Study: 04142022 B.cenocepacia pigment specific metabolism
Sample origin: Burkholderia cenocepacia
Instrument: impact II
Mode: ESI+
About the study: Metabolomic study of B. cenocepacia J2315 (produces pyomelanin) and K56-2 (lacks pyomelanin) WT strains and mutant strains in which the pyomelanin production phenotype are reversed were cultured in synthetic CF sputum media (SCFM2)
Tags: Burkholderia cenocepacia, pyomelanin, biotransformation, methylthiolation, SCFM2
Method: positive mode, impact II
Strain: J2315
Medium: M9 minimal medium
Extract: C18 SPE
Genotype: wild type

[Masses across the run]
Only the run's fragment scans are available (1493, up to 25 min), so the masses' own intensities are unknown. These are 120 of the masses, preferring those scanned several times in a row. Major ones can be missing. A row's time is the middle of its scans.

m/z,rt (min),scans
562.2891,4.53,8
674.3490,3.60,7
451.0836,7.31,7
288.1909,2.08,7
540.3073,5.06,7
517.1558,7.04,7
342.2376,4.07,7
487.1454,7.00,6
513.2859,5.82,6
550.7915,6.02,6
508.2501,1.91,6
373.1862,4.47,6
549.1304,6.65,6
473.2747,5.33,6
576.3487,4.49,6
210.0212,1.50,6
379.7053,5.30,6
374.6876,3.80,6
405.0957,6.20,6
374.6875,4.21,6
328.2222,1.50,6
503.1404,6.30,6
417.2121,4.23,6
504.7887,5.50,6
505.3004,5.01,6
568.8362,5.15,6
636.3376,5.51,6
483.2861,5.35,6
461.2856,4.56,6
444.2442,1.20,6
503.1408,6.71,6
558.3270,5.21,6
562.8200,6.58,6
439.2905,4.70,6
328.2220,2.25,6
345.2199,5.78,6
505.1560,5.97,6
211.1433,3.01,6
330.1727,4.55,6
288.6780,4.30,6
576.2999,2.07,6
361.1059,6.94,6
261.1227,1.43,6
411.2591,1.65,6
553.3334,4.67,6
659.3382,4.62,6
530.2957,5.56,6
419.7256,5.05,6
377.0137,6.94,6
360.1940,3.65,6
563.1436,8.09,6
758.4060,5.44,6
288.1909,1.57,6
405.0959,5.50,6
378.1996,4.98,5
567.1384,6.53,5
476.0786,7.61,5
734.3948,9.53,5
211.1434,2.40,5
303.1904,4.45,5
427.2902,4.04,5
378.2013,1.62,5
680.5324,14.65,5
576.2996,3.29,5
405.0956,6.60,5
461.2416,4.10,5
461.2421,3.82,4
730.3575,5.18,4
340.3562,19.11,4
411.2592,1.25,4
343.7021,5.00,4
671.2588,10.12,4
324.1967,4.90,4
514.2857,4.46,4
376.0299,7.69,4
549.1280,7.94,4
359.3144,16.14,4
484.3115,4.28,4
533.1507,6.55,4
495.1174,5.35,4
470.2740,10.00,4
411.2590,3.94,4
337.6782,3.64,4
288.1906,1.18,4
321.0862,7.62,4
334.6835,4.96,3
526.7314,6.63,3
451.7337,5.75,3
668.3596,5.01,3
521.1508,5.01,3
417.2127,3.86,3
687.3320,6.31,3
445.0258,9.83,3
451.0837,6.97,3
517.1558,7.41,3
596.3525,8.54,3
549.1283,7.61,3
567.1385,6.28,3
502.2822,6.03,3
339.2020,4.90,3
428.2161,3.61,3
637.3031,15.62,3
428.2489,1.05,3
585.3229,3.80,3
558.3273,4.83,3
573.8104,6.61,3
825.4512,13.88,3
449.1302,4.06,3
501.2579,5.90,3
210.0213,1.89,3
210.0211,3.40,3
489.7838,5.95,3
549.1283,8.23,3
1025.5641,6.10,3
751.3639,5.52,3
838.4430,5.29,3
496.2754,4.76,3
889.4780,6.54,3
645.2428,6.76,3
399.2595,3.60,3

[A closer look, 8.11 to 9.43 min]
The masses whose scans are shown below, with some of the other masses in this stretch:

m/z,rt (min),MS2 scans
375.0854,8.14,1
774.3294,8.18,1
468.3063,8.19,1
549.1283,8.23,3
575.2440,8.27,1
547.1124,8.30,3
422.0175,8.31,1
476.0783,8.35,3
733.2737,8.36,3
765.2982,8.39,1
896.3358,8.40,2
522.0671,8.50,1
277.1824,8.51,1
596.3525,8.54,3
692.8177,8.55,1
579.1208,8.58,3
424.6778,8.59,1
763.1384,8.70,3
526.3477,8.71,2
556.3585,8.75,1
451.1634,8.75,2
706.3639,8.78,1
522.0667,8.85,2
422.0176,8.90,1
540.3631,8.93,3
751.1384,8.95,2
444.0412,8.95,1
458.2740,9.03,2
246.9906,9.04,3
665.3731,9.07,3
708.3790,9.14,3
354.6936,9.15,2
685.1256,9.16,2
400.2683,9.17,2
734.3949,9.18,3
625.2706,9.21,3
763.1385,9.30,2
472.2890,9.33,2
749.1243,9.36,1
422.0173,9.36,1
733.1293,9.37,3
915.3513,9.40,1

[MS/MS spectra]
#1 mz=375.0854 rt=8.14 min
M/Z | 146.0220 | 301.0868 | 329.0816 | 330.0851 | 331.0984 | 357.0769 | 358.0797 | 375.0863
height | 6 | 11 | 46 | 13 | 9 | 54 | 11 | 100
Formula only (level 4): ion C14H13FN8O2P+; adduct uncertain.

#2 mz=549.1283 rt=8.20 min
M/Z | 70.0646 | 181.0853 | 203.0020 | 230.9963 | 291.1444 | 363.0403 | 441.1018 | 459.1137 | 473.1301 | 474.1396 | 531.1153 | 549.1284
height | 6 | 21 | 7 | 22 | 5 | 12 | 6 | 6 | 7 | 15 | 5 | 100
Best formula C18H19F3N8O9 as [M+H]+; not identified further.
Fragment ions: 70.0646 C4H8N+; 181.0853 C10H13O3+; 459.1137 C18H16FN8O6+; 473.1301 C16H19F2N8O7+ (C2HFO2 lost); 474.1396 C16H20F2N8O7+•; 531.1153 C18H18F3N8O8+ (H2O lost); 549.1284 precursor

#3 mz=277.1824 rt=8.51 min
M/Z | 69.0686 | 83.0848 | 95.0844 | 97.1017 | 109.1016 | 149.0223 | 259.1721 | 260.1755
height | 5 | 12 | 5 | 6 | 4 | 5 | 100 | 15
Ion C14H29O3S+, likely [M+H]+ of C14H28O3S; structure open. Confidence 0.93.
Structure candidates for C14H28O3S [M+H]+, most likely first: 2-dodecylsulfinylacetic acid, CCCCCCCCCCCCS(=O)CC(=O)O 0.15; 2-(2-hydroxydodecylsulfanyl)acetic acid, CCCCCCCCCCC(O)CSCC(=O)O 0.03; none of these 0.82
Fragment ions: 69.0686 C5H9+; 83.0848 C6H11+ (C8H18O3S lost); 95.0844 C7H11+; 97.1017 C7H13+ (C7H16O3S lost); 109.1016 C8H13+; 259.1721 C14H27O2S+ (H2O lost)

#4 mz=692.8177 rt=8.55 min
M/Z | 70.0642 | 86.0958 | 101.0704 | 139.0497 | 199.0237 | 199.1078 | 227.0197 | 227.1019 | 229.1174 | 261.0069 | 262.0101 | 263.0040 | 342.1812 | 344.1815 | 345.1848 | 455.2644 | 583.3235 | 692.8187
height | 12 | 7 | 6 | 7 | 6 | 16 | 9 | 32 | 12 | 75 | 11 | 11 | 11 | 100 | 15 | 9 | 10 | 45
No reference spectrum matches. Formula: undetermined. By mass alone: 139.0497 C6H7N2O2+, 101.0704 C4H9N2O+, 86.0958 C5H12N+, 70.0642 C4H8N+.

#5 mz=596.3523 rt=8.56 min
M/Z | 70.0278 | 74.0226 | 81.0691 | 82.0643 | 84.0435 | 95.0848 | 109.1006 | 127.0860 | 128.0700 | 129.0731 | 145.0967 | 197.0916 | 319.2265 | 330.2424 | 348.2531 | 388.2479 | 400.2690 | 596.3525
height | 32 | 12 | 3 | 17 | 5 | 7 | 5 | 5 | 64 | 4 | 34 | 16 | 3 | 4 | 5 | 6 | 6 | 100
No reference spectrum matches. Formula candidates: C30H50N3O9+ 0.36. By mass alone: 145.0967 C6H13N2O2+, 128.0700 C6H10NO2+, 127.0860 C6H11N2O+, 109.1006 C8H13+, 95.0848 C7H11+, 84.0435 C4H6NO+, 82.0643 C5H8N+, 70.0278 C3H4NO+.

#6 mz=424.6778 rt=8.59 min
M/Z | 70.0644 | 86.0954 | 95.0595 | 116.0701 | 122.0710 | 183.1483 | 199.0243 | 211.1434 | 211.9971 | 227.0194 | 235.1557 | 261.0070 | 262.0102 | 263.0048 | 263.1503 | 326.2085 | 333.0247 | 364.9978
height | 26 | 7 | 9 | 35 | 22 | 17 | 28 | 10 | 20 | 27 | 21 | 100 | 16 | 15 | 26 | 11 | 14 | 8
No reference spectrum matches. Formula: undetermined. By mass alone: 122.0710 C6H8N3+, 116.0701 C5H10NO2+, 95.0595 C5H7N2+, 86.0954 C5H12N+, 70.0644 C4H8N+. Often a marker: 70.0644 (proline immonium); isomers are possible.

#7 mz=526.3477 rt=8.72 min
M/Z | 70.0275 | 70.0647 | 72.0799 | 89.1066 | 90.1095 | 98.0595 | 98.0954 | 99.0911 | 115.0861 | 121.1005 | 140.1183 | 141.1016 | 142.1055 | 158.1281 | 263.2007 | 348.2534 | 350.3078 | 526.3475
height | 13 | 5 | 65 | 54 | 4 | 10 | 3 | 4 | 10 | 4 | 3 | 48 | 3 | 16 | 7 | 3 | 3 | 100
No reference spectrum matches. Formula: undetermined. By mass alone: 158.1281 C7H16N3O+, 141.1016 C7H13N2O+, 121.1005 C9H13+, 115.0861 C5H11N2O+, 99.0911 C5H11N2+, 98.0595 C5H8NO+, 89.1066 C4H13N2+, 72.0799 C4H10N+, 70.0647 C4H8N+.

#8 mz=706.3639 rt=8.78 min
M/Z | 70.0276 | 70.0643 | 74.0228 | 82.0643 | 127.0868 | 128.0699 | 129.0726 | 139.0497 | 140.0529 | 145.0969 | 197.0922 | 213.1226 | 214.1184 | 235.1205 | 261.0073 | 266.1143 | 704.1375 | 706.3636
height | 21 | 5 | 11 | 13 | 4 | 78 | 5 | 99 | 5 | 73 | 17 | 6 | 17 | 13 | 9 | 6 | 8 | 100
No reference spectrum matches. Formula: undetermined. By mass alone: 145.0969 C6H13N2O2+, 139.0497 C6H7N2O2+, 128.0699 C6H10NO2+, 82.0643 C5H8N+, 74.0228 C2H4NO2+, 70.0643 C4H8N+.

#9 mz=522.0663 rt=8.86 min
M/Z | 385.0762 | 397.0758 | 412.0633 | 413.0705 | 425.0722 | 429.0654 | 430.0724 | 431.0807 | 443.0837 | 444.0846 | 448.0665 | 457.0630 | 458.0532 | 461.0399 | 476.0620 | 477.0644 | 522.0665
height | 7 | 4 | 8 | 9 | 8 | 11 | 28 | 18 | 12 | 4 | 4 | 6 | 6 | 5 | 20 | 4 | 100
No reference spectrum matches. Formula: undetermined. Mass differences fit CH2O2 to 476.0620, C2H2O3 to 448.0665.

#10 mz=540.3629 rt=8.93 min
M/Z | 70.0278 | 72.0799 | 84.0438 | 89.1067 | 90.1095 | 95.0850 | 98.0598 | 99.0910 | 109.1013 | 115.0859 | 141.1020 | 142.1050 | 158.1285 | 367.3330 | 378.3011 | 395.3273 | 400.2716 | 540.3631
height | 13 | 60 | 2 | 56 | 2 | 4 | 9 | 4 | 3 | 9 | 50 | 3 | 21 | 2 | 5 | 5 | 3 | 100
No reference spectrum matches. Formula candidates: C28H50N3O7+ 0.40. By mass alone: 141.1020 C7H13N2O+, 115.0859 C5H11N2O+, 109.1013 C8H13+, 99.0910 C5H11N2+, 98.0598 C5H8NO+, 95.0850 C7H11+, 89.1067 C4H13N2+, 72.0799 C4H10N+, 70.0278 C3H4NO+.

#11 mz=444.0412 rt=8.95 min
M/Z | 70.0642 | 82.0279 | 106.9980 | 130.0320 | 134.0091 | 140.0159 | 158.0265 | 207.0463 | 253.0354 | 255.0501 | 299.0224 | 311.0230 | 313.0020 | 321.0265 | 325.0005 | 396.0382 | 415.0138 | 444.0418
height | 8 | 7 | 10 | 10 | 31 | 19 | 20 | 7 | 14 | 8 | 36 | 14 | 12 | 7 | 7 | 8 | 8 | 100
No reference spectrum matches. Formula: undetermined. Mass differences fit CH4S to 396.0382. By mass alone: 82.0279 C4H4NO+, 70.0642 C4H8N+. Often a marker: 70.0642 (proline immonium); isomers are possible.

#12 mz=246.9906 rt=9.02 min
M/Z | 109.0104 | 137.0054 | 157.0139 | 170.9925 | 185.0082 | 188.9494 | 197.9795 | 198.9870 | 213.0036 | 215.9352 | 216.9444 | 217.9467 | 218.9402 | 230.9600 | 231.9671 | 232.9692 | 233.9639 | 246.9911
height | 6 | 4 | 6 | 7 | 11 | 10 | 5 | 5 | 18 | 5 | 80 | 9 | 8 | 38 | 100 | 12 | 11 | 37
[M+H]+ of C9H10O2S3; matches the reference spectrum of CSC1=C(SC)C(=O)C=C(SC)C1=O.
Fragment ions: 185.0082 C8H9OS2+ (CH2OS lost); 188.9494 C6H5OS3+ (C3H6O lost); 213.0036 C9H9O2S2+ (H2S lost); 216.9444 C7H5O2S3+ (C2H6 lost); 230.9600 C8H7O2S3+ (CH4 lost); 231.9671 C8H8O2S3+•; 246.9911 precursor

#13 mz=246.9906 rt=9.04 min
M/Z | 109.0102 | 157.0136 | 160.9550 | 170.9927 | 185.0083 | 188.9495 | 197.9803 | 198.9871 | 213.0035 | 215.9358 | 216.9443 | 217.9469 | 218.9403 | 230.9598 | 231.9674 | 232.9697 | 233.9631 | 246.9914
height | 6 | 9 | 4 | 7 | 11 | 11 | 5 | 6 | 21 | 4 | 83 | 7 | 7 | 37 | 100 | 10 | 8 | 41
[M+H]+ of C9H10O2S3; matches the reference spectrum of CSC1=CC(=O)C(SC)=C(SC)C1=O. A positional isomer or stereoisomer could give the same spectrum.
Fragment ions: 185.0083 C8H9OS2+ (CH2OS lost); 188.9495 C6H5OS3+ (C3H6O lost); 213.0035 C9H9O2S2+ (H2S lost); 216.9443 C7H5O2S3+ (C2H6 lost); 230.9598 C8H7O2S3+ (CH4 lost); 231.9674 C8H8O2S3+•; 246.9914 precursor

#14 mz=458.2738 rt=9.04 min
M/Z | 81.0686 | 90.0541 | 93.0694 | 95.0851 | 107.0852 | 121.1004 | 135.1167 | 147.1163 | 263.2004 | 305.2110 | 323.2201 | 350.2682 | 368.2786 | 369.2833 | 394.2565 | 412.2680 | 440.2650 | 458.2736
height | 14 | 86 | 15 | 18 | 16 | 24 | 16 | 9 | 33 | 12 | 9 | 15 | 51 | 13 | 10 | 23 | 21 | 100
Ion C23H40NO8+, likely [M+H]+ of C23H39NO8; structure open. Confidence 0.85.
Fragment ions: 81.0686 C6H9+; 90.0541 C3H8NO2+; 93.0694 C7H9+; 95.0851 C7H11+; 107.0852 C8H11+; 121.1004 C9H13+; 135.1167 C10H15+; 147.1163 C11H15+; 263.2004 C17H27O2+ (C6H13NO6 lost); 305.2110 C19H29O3+ (C4H11NO5 lost); 323.2201 C19H31O4+ (C4H9NO4 lost); 350.2682 C21H36NO3+ (C2H4O5 lost); 368.2786 C21H38NO4+ (C2H2O4 lost); 394.2565 C22H36NO5+ (CH2O2 + H2O lost); 412.2680 C22H38NO6+ (CH2O2 lost); 458.2736 precursor

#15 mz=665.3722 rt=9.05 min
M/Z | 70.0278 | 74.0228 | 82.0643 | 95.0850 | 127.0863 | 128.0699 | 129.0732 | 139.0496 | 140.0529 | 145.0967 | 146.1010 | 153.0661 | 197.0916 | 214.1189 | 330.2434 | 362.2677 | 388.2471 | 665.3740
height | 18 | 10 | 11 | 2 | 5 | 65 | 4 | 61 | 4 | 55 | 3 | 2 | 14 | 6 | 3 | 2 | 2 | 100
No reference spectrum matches. Formula: undetermined. By mass alone: 145.0967 C6H13N2O2+, 139.0496 C6H7N2O2+, 128.0699 C6H10NO2+, 127.0863 C6H11N2O+, 82.0643 C5H8N+, 74.0228 C2H4NO2+, 70.0278 C3H4NO+.

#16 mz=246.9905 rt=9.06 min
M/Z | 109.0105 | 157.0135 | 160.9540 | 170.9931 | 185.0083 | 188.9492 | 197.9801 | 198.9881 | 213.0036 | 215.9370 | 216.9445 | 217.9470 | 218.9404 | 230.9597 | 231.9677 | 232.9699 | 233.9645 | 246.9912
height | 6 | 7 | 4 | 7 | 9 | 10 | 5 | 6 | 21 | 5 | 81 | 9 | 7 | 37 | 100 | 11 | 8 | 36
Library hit: CSC1=CC(=O)C(SC)=C(SC)C1=O; C9H10O2S3; [M+H]+.
Fragment ions: 185.0083 C8H9OS2+ (CH2OS lost); 188.9492 C6H5OS3+ (C3H6O lost); 213.0036 C9H9O2S2+ (H2S lost); 216.9445 C7H5O2S3+ (C2H6 lost); 230.9597 C8H7O2S3+ (CH4 lost); 231.9677 C8H8O2S3+•; 246.9912 precursor

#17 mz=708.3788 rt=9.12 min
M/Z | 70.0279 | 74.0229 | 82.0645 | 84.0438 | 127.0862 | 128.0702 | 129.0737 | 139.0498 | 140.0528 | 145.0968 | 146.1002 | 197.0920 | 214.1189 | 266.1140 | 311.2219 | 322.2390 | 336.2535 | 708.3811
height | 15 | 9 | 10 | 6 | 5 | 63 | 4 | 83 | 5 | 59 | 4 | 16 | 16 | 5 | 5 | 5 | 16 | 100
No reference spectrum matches. Formula: undetermined. By mass alone: 145.0968 C6H13N2O2+, 139.0498 C6H7N2O2+, 128.0702 C6H10NO2+, 127.0862 C6H11N2O+, 84.0438 C4H6NO+, 82.0645 C5H8N+, 74.0229 C2H4NO2+, 70.0279 C3H4NO+.

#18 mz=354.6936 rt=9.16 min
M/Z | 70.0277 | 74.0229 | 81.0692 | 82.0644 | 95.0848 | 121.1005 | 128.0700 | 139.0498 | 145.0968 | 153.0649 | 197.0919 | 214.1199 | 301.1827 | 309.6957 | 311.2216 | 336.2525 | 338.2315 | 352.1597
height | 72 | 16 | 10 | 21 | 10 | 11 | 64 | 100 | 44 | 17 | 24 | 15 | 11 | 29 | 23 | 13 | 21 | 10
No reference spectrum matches. Formula: undetermined. By mass alone: 145.0968 C6H13N2O2+, 139.0498 C6H7N2O2+, 128.0700 C6H10NO2+, 121.1005 C9H13+, 95.0848 C7H11+, 82.0644 C5H8N+, 81.0692 C6H9+, 74.0229 C2H4NO2+.

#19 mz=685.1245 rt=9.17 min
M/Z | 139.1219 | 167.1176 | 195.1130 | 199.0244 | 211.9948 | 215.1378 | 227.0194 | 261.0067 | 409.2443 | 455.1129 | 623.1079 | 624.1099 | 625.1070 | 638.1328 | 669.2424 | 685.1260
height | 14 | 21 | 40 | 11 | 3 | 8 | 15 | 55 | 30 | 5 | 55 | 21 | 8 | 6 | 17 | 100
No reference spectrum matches. Formula: undetermined. By mass alone: 167.1176 C9H15N2O+, 139.1219 C8H15N2+.

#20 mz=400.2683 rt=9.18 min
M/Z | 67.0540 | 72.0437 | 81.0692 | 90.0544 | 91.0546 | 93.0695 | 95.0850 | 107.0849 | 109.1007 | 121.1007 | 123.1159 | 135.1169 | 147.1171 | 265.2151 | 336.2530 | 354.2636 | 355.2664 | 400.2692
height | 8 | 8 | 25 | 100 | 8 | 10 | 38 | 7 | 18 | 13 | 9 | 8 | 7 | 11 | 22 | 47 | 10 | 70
Ion C21H38NO6+, likely [M+H]+ of C21H37NO6; structure open. Confidence 0.82.
Fragment ions: 67.0540 C5H7+; 72.0437 C3H6NO+; 81.0692 C6H9+; 90.0544 C3H8NO2+; 91.0546 C7H7+; 93.0695 C7H9+; 95.0850 C7H11+; 107.0849 C8H11+; 109.1007 C8H13+; 121.1007 C9H13+; 123.1159 C9H15+; 135.1169 C10H15+; 147.1171 C11H15+; 265.2151 C17H29O2+ (C4H9NO4 lost); 336.2530 C20H34NO3+ (CH2O2 + H2O lost); 354.2636 C20H36NO4+ (CH2O2 lost); 400.2692 precursor

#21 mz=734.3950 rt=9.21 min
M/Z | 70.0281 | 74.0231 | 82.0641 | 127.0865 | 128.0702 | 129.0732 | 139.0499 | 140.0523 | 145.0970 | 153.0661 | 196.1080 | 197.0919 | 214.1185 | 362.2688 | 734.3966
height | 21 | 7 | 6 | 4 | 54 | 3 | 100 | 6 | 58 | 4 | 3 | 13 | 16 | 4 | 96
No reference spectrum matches. Formula: undetermined. By mass alone: 145.0970 C6H13N2O2+, 139.0499 C6H7N2O2+, 128.0702 C6H10NO2+, 74.0231 C2H4NO2+, 70.0281 C3H4NO+.

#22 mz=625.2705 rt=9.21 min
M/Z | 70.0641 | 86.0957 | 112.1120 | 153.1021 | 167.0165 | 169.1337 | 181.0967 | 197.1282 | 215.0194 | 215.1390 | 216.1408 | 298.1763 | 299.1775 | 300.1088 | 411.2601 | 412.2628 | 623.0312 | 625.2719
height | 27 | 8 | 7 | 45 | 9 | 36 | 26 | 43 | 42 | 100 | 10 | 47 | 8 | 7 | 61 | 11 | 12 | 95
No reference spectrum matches. Formula: undetermined. By mass alone: 153.1021 C8H13N2O+, 112.1120 C7H14N+, 86.0957 C5H12N+.

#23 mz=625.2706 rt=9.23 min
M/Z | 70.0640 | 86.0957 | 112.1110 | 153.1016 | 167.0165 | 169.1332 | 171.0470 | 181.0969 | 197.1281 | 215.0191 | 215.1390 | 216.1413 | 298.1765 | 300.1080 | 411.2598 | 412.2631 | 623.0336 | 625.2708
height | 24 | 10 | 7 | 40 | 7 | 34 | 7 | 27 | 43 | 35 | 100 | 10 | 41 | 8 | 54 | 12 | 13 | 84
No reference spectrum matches. Formula: undetermined. By mass alone: 169.1332 C9H17N2O+, 153.1016 C8H13N2O+, 112.1110 C7H14N+, 86.0957 C5H12N+.

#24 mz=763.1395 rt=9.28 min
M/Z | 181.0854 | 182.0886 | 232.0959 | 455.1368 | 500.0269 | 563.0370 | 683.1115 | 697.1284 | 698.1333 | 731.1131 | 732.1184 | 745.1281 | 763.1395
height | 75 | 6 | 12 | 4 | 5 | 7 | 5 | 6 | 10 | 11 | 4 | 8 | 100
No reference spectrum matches. Formula: undetermined. Mass differences fit H2O to 745.1281, CH4O to 731.1131.

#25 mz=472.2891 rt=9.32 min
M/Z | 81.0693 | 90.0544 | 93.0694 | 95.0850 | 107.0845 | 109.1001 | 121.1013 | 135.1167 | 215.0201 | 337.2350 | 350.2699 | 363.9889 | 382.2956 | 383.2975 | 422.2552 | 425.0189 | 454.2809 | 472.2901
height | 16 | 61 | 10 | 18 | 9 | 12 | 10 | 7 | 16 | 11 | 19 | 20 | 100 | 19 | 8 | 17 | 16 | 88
Ion C24H42NO8+, likely [M+H]+ of C24H41NO8; structure open.

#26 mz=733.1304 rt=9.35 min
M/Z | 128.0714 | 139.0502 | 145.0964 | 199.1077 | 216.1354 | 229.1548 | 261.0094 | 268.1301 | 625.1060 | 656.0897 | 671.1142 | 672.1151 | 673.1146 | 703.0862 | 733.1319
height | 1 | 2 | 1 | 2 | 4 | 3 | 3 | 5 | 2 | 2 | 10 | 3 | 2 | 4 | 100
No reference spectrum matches. Formula: undetermined. By mass alone: 145.0964 C6H13N2O2+, 139.0502 C6H7N2O2+.

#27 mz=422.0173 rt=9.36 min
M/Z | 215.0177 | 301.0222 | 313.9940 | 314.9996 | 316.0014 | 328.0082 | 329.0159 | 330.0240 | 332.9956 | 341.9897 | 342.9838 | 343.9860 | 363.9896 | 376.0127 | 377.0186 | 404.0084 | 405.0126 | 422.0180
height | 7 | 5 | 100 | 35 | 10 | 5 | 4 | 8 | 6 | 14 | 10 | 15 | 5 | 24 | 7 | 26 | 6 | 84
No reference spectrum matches. Formula: undetermined. Mass differences fit CH2O2 to 376.0127.

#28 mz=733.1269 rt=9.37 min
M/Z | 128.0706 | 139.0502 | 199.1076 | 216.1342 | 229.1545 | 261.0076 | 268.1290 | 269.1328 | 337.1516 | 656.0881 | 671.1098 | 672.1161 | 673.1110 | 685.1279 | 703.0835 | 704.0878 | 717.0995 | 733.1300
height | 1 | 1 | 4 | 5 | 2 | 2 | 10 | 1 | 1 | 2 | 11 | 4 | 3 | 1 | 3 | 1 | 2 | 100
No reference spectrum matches. Formula: undetermined. By mass alone: 139.0502 C6H7N2O2+, 128.0706 C6H10NO2+.

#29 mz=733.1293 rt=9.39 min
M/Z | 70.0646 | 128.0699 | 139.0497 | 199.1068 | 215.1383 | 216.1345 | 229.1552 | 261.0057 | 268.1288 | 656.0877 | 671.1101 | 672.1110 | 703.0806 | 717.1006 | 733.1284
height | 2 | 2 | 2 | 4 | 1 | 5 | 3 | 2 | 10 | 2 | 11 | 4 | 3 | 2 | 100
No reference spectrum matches. Formula: undetermined. By mass alone: 139.0497 C6H7N2O2+, 128.0699 C6H10NO2+, 70.0646 C4H8N+.

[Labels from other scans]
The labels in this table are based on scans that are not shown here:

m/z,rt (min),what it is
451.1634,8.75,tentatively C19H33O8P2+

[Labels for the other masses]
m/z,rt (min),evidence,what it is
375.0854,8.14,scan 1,C14H13FN8O2P+
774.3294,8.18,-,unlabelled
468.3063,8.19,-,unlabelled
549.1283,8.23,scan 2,probably C18H19F3N8O9 [M+H]+
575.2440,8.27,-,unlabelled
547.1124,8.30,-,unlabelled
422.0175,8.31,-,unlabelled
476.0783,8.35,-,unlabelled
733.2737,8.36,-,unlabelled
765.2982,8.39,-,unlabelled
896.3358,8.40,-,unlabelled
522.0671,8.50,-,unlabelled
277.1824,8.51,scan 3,probably C14H28O3S [M+H]+
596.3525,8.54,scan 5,unlabelled
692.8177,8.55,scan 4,unlabelled
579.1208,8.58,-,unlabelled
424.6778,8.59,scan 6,unlabelled
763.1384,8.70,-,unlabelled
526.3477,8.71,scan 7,unlabelled
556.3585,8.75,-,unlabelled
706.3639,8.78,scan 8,unlabelled
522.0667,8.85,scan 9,unlabelled
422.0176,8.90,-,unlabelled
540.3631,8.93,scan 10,unlabelled
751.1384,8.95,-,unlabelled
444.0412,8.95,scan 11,unlabelled
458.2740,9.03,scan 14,probably C23H39NO8 [M+H]+
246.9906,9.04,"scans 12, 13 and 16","putatively CSC1=CC(=O)C(SC)=C(SC)C1=O, C9H10O2S3 [M+H]+"
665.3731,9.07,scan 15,unlabelled
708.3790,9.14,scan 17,unlabelled
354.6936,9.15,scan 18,unlabelled
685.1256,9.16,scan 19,unlabelled
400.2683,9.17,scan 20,probably C21H37NO6 [M+H]+
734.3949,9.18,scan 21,unlabelled
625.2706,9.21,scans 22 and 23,unlabelled
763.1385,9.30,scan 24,unlabelled
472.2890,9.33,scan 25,probably C24H41NO8 [M+H]+
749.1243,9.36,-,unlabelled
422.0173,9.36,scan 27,unlabelled
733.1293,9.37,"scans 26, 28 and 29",unlabelled
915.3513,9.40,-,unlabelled